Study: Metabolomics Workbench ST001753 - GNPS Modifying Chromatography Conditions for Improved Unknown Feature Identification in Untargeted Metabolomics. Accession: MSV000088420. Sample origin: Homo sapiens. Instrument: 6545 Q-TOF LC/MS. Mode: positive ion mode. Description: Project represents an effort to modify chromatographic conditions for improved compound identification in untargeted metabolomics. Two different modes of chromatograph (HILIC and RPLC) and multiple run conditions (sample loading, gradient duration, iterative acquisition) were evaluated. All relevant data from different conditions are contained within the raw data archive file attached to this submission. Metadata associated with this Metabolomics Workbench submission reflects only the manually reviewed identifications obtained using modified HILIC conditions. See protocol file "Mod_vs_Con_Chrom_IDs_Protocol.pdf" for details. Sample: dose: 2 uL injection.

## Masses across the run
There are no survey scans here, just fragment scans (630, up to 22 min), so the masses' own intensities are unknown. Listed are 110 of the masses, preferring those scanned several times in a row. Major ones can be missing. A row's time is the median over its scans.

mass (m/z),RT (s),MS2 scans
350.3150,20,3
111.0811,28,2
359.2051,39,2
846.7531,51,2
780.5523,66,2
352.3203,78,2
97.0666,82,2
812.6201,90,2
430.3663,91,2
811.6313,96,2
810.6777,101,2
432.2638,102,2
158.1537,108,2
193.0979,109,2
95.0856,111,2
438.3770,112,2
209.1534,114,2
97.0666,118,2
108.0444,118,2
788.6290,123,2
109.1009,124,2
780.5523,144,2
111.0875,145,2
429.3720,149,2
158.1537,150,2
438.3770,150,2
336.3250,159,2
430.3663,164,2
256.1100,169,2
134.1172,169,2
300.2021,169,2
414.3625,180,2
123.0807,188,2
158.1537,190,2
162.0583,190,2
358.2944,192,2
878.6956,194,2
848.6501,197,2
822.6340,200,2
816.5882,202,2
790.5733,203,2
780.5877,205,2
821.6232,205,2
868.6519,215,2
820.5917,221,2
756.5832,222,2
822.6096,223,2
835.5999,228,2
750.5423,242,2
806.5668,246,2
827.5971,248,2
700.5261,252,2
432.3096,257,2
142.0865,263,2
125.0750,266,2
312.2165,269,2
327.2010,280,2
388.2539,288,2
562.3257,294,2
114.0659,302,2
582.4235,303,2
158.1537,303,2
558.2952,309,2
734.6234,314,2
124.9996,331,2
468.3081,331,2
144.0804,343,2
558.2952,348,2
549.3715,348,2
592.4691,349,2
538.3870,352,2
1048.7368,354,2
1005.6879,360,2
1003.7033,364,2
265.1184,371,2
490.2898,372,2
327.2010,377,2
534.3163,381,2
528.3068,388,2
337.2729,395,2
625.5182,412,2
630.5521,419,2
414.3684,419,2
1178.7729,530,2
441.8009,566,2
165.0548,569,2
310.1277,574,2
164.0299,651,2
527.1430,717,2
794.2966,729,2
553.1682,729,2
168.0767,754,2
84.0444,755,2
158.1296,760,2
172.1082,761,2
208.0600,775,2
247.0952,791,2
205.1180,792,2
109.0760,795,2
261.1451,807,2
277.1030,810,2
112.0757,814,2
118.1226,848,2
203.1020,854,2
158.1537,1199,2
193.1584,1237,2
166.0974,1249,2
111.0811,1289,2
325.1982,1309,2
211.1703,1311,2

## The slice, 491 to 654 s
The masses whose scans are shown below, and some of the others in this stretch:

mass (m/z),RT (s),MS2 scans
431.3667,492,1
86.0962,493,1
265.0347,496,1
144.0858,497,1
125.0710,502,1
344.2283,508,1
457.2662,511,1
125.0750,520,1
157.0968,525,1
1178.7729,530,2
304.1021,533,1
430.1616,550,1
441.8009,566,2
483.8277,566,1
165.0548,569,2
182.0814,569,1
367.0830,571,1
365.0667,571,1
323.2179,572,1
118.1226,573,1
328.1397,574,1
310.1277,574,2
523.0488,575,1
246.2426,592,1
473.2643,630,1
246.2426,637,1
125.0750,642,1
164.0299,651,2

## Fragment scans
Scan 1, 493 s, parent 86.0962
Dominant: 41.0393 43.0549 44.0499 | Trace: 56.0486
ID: Ion C5H12N+, likely [M+H]+ of C5H11N; structure open.
Chance of each structure for C5H11N [M+H]+: 1-propylaziridine, CCCN1CC1 5%; 3-methylbutan-1-imine, CC(C)CC=N 5%; pentan-2-imine, CCCC(C)=N 4%; something else 86%
Fragment ions: 44.0499 = C2H6N+ loss of C3H6; 43.0549 = C3H7+ loss of C2H5N; 41.0393 = C3H5+ loss of C2H7N

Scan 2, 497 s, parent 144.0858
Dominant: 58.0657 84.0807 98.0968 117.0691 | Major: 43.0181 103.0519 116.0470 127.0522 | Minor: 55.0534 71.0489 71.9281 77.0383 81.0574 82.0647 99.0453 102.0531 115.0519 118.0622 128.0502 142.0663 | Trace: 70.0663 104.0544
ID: Low-mass fragments fit 98.0968 C6H12N+, 84.0807 C5H10N+, 58.0657 C3H8N+.

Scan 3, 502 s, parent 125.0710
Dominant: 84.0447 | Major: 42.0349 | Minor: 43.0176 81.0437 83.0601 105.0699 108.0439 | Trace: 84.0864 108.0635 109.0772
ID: Best ion formula, uncertain: C6H9N2O+. The call may need more than this one scan.
Fragment ions: 108.0439 = C6H6NO+ loss of NH3; 84.0447 = C4H6NO+ loss of C2H3N; 83.0601 = C4H7N2+ loss of C2H2O; 81.0437 = C4H5N2+ loss of C2H4O; 43.0176 = C2H3O+ loss of C4H6N2; 42.0349 = C2H4N+ loss of C4H5NO

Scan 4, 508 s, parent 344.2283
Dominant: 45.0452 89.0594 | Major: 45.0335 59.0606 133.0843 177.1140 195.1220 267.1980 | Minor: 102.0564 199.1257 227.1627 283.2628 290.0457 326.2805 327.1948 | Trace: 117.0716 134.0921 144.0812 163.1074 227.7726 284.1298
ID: Best ion formula, uncertain: C14H34NO8+. The call may need more than this one scan.
Fragment ions: 227.1627 = C13H23O3+; 195.1220 = C8H19O5+; 177.1140 = C11H15NO+•; 89.0594 = C4H9O2+; 45.0335 = C2H5O+

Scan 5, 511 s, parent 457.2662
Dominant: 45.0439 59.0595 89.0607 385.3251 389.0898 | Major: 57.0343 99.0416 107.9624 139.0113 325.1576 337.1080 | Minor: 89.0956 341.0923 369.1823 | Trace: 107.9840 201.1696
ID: Low-mass fragments fit 89.0956 C5H13O+, 89.0607 C4H9O2+, 59.0595 C2H7N2+, 57.0343 C3H5O+.

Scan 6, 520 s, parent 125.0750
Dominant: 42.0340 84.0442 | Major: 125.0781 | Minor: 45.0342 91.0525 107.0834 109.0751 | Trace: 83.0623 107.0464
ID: Not annotated.

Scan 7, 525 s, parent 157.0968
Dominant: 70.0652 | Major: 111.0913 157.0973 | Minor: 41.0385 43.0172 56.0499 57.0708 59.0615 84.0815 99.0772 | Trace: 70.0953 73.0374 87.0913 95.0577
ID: Ion C7H13N2O2+, likely [M+H]+ of C7H12N2O2; structure open. Class: Carboxylic acids and derivatives.
Fragment ions: 157.0973 = C7H13N2O2+ (precursor); 111.0913 = C6H11N2+ loss of CH2O2; 84.0815 = C5H10N+ loss of C2H3NO2; 70.0652 = C4H8N+ loss of C3H5NO2; 59.0615 = C2H7N2+ loss of C5H6O2; 57.0708 = C4H9+; 56.0499 = C3H6N+; 43.0172 = C2H3O+; 41.0385 = C3H5+

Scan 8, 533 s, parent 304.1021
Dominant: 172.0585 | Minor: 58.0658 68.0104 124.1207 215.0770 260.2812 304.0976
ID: Best ion formula, uncertain: C11H15N5NaO4+.
Chance of each structure for C11H15N5O4 [M+Na]+: 1-Methyladenosine, Cn1cnc2c(ncn2C2OC(CO)C(O)C2O)c1=N 35%; something else 65%
Fragment ions: 304.0976 = C11H15N5NaO4+ (precursor); 215.0770 = C7H11N4O4+ loss of C4H4NNa; 172.0585 = C6H7N5Na+; 68.0104 = CH3NNaO+; 58.0658 = C3H8N+

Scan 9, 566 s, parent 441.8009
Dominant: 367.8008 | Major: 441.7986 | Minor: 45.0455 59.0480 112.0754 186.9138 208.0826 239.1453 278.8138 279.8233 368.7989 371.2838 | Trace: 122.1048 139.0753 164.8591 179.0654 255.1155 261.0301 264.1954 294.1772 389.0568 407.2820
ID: Mass differences fit C2H2O3 to 367.8008. Low-mass fragments fit 59.0480 C3H7O+.

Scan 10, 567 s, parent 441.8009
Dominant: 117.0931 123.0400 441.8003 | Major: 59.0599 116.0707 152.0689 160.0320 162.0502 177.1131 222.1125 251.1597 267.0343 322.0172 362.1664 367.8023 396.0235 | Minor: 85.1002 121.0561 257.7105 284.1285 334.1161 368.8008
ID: Low-mass fragments fit 116.0707 C5H10NO2+, 85.1002 C6H13+, 59.0599 C2H7N2+.

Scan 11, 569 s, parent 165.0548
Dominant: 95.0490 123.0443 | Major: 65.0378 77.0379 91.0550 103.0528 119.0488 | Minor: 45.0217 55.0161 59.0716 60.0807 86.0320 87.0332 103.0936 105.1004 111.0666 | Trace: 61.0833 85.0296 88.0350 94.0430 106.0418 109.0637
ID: Composition C9H9O3+; not identified further.
Fragment ions: 123.0443 = C7H7O2+ loss of C2H2O; 119.0488 = C8H7O+ loss of CH2O2; 95.0490 = C6H7O+ loss of C3H2O2; 91.0550 = C7H7+ loss of C2H2O3; 77.0379 = C6H5+ loss of C3H4O3; 65.0378 = C5H5+

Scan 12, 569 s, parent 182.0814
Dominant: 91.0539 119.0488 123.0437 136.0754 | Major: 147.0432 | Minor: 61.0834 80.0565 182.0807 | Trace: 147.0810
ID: C9H11NO3, seen as [M+H]+. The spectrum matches Tyrosine, NC(Cc1ccc(O)cc1)C(=O)O (MSI level 2).
Fragment ions: 182.0807 = C9H12NO3+ (precursor); 147.0432 = C9H7O2+ loss of H2O + NH3; 136.0754 = C8H10NO+ tyrosine immonium; 123.0437 = C7H7O2+ loss of C2H5NO; 119.0488 = C8H7O+ loss of CH5NO2; 91.0539 = C7H7+ benzyl/tropylium

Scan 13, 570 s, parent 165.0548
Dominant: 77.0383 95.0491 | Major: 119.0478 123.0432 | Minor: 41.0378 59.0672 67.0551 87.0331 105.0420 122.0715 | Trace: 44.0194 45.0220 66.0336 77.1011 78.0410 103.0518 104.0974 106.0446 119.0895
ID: Composition C9H9O3+; not identified further.
Fragment ions: 123.0432 = C7H7O2+ loss of C2H2O; 119.0478 = C8H7O+ loss of CH2O2; 95.0491 = C6H7O+ loss of C3H2O2; 77.0383 = C6H5+ loss of C3H4O3; 67.0551 = C5H7+ loss of C4H2O3; 41.0378 = C3H5+

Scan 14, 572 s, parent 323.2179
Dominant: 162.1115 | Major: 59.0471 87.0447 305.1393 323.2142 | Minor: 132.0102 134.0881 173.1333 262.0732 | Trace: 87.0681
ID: Best ion formula, uncertain: C14H31N2O6+. Another ion of the same compound would help confirm this.
Fragment ions: 323.2142 = C14H31N2O6+ (precursor); 173.1333 = C13H17+; 162.1115 = C7H16NO3+; 87.0447 = C4H7O2+

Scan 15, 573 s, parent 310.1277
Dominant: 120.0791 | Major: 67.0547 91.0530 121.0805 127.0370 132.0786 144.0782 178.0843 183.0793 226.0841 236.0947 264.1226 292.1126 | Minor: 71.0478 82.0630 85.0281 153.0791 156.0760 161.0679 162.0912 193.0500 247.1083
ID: Best ion formula, uncertain: C15H20NO6+.
Fragment ions: 264.1226 = C14H18NO4+ loss of CH2O2; 226.0841 = C11H14O5+•; 193.0500 = C10H9O4+; 183.0793 = C13H11O+; 162.0912 = C10H12NO+; 153.0791 = C8H11NO2+•; 91.0530 = C7H7+; 85.0281 = C4H5O2+; 67.0547 = C5H7+

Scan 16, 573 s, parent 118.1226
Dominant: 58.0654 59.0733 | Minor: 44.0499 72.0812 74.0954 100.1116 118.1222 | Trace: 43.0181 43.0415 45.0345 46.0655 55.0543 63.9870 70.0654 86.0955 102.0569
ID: [M+H]+ of C6H15NO, probably N,N-Diethylethanolamine, CCN(CC)CCO.
Chance of each structure for C6H15NO [M+H]+: N,N-Diethylethanolamine, CCN(CC)CCO 80%; something else 20%
Fragment ions: 118.1222 = C6H16NO+ (precursor); 100.1116 = C6H14N+ loss of H2O; 74.0954 = C4H12N+ loss of C2H4O; 72.0812 = C4H10N+ loss of C2H6O; 58.0654 = C3H8N+ loss of C3H8O; 45.0345 = C2H5O+ loss of C4H11N; 44.0499 = C2H6N+ loss of C4H10O

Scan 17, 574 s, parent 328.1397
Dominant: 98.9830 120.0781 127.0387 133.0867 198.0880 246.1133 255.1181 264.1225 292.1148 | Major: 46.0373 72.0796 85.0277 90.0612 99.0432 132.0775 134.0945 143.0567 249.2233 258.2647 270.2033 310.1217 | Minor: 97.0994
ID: Best ion formula, uncertain: C15H22NO7+.
Fragment ions: 264.1225 = C14H18NO4+ loss of CH2O2 + H2O; 246.1133 = C14H16NO3+; 198.0880 = C10H14O4+•; 133.0867 = C6H13O3+; 127.0387 = C6H7O3+; 99.0432 = C5H7O2+; 85.0277 = C4H5O2+; 72.0796 = C4H10N+

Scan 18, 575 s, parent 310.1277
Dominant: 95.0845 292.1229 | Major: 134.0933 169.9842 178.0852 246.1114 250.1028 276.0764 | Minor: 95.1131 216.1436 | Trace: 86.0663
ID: Best ion formula, uncertain: C15H20NO6+. Another ion of the same compound would help confirm this.
Fragment ions: 246.1114 = C14H16NO3+ loss of CH2O2 + H2O; 178.0852 = C10H12NO2+; 95.0845 = C7H11+

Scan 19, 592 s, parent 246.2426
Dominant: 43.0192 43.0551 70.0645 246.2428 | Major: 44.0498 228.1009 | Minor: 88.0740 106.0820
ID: Composition C14H32NO2+; not identified further. Class: Fatty Acyls.
Fragment ions: 246.2428 = C14H32NO2+ (precursor); 70.0645 = C4H8N+; 44.0498 = C2H6N+; 43.0551 = C3H7+

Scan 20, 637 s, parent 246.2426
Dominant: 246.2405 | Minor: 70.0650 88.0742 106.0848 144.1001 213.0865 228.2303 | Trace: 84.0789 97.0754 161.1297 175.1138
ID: Best ion formula, uncertain: C14H32NO2+. The call may need more than this one scan.

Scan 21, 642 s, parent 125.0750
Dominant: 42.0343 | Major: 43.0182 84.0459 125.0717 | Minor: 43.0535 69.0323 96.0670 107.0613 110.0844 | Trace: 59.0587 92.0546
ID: Unassigned.

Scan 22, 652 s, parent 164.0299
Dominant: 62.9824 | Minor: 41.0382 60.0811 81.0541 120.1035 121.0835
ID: Low-mass fragments fit 41.0382 C3H5+.

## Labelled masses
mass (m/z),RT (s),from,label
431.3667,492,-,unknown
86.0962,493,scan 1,probably C5H11N [M+H]+
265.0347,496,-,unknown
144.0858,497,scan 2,unknown
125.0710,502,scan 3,tentatively C6H9N2O+
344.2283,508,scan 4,tentatively C14H34NO8+
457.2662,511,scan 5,unknown
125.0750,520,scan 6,unknown
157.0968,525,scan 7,probably C7H12N2O2 [M+H]+
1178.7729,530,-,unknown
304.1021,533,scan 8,tentatively C11H15N5NaO4+
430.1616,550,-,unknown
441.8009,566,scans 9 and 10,unknown
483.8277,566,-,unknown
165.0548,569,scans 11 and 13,C9H9O3+
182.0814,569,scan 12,"putatively Tyrosine, C9H11NO3 [M+H]+"
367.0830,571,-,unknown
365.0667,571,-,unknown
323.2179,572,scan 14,tentatively C14H31N2O6+
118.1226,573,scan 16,"likely N,N-Diethylethanolamine, C6H15NO [M+H]+, usually a lab contaminant"
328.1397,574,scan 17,tentatively C15H22NO7+
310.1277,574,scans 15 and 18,tentatively C15H20NO6+
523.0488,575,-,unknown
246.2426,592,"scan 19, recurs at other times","C14H32NO2+ (perhaps background, or a peak's tail)"
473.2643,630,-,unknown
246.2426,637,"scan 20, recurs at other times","tentatively C14H32NO2+ (perhaps background, or a peak's tail)"
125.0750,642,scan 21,unknown
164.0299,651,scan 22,unknown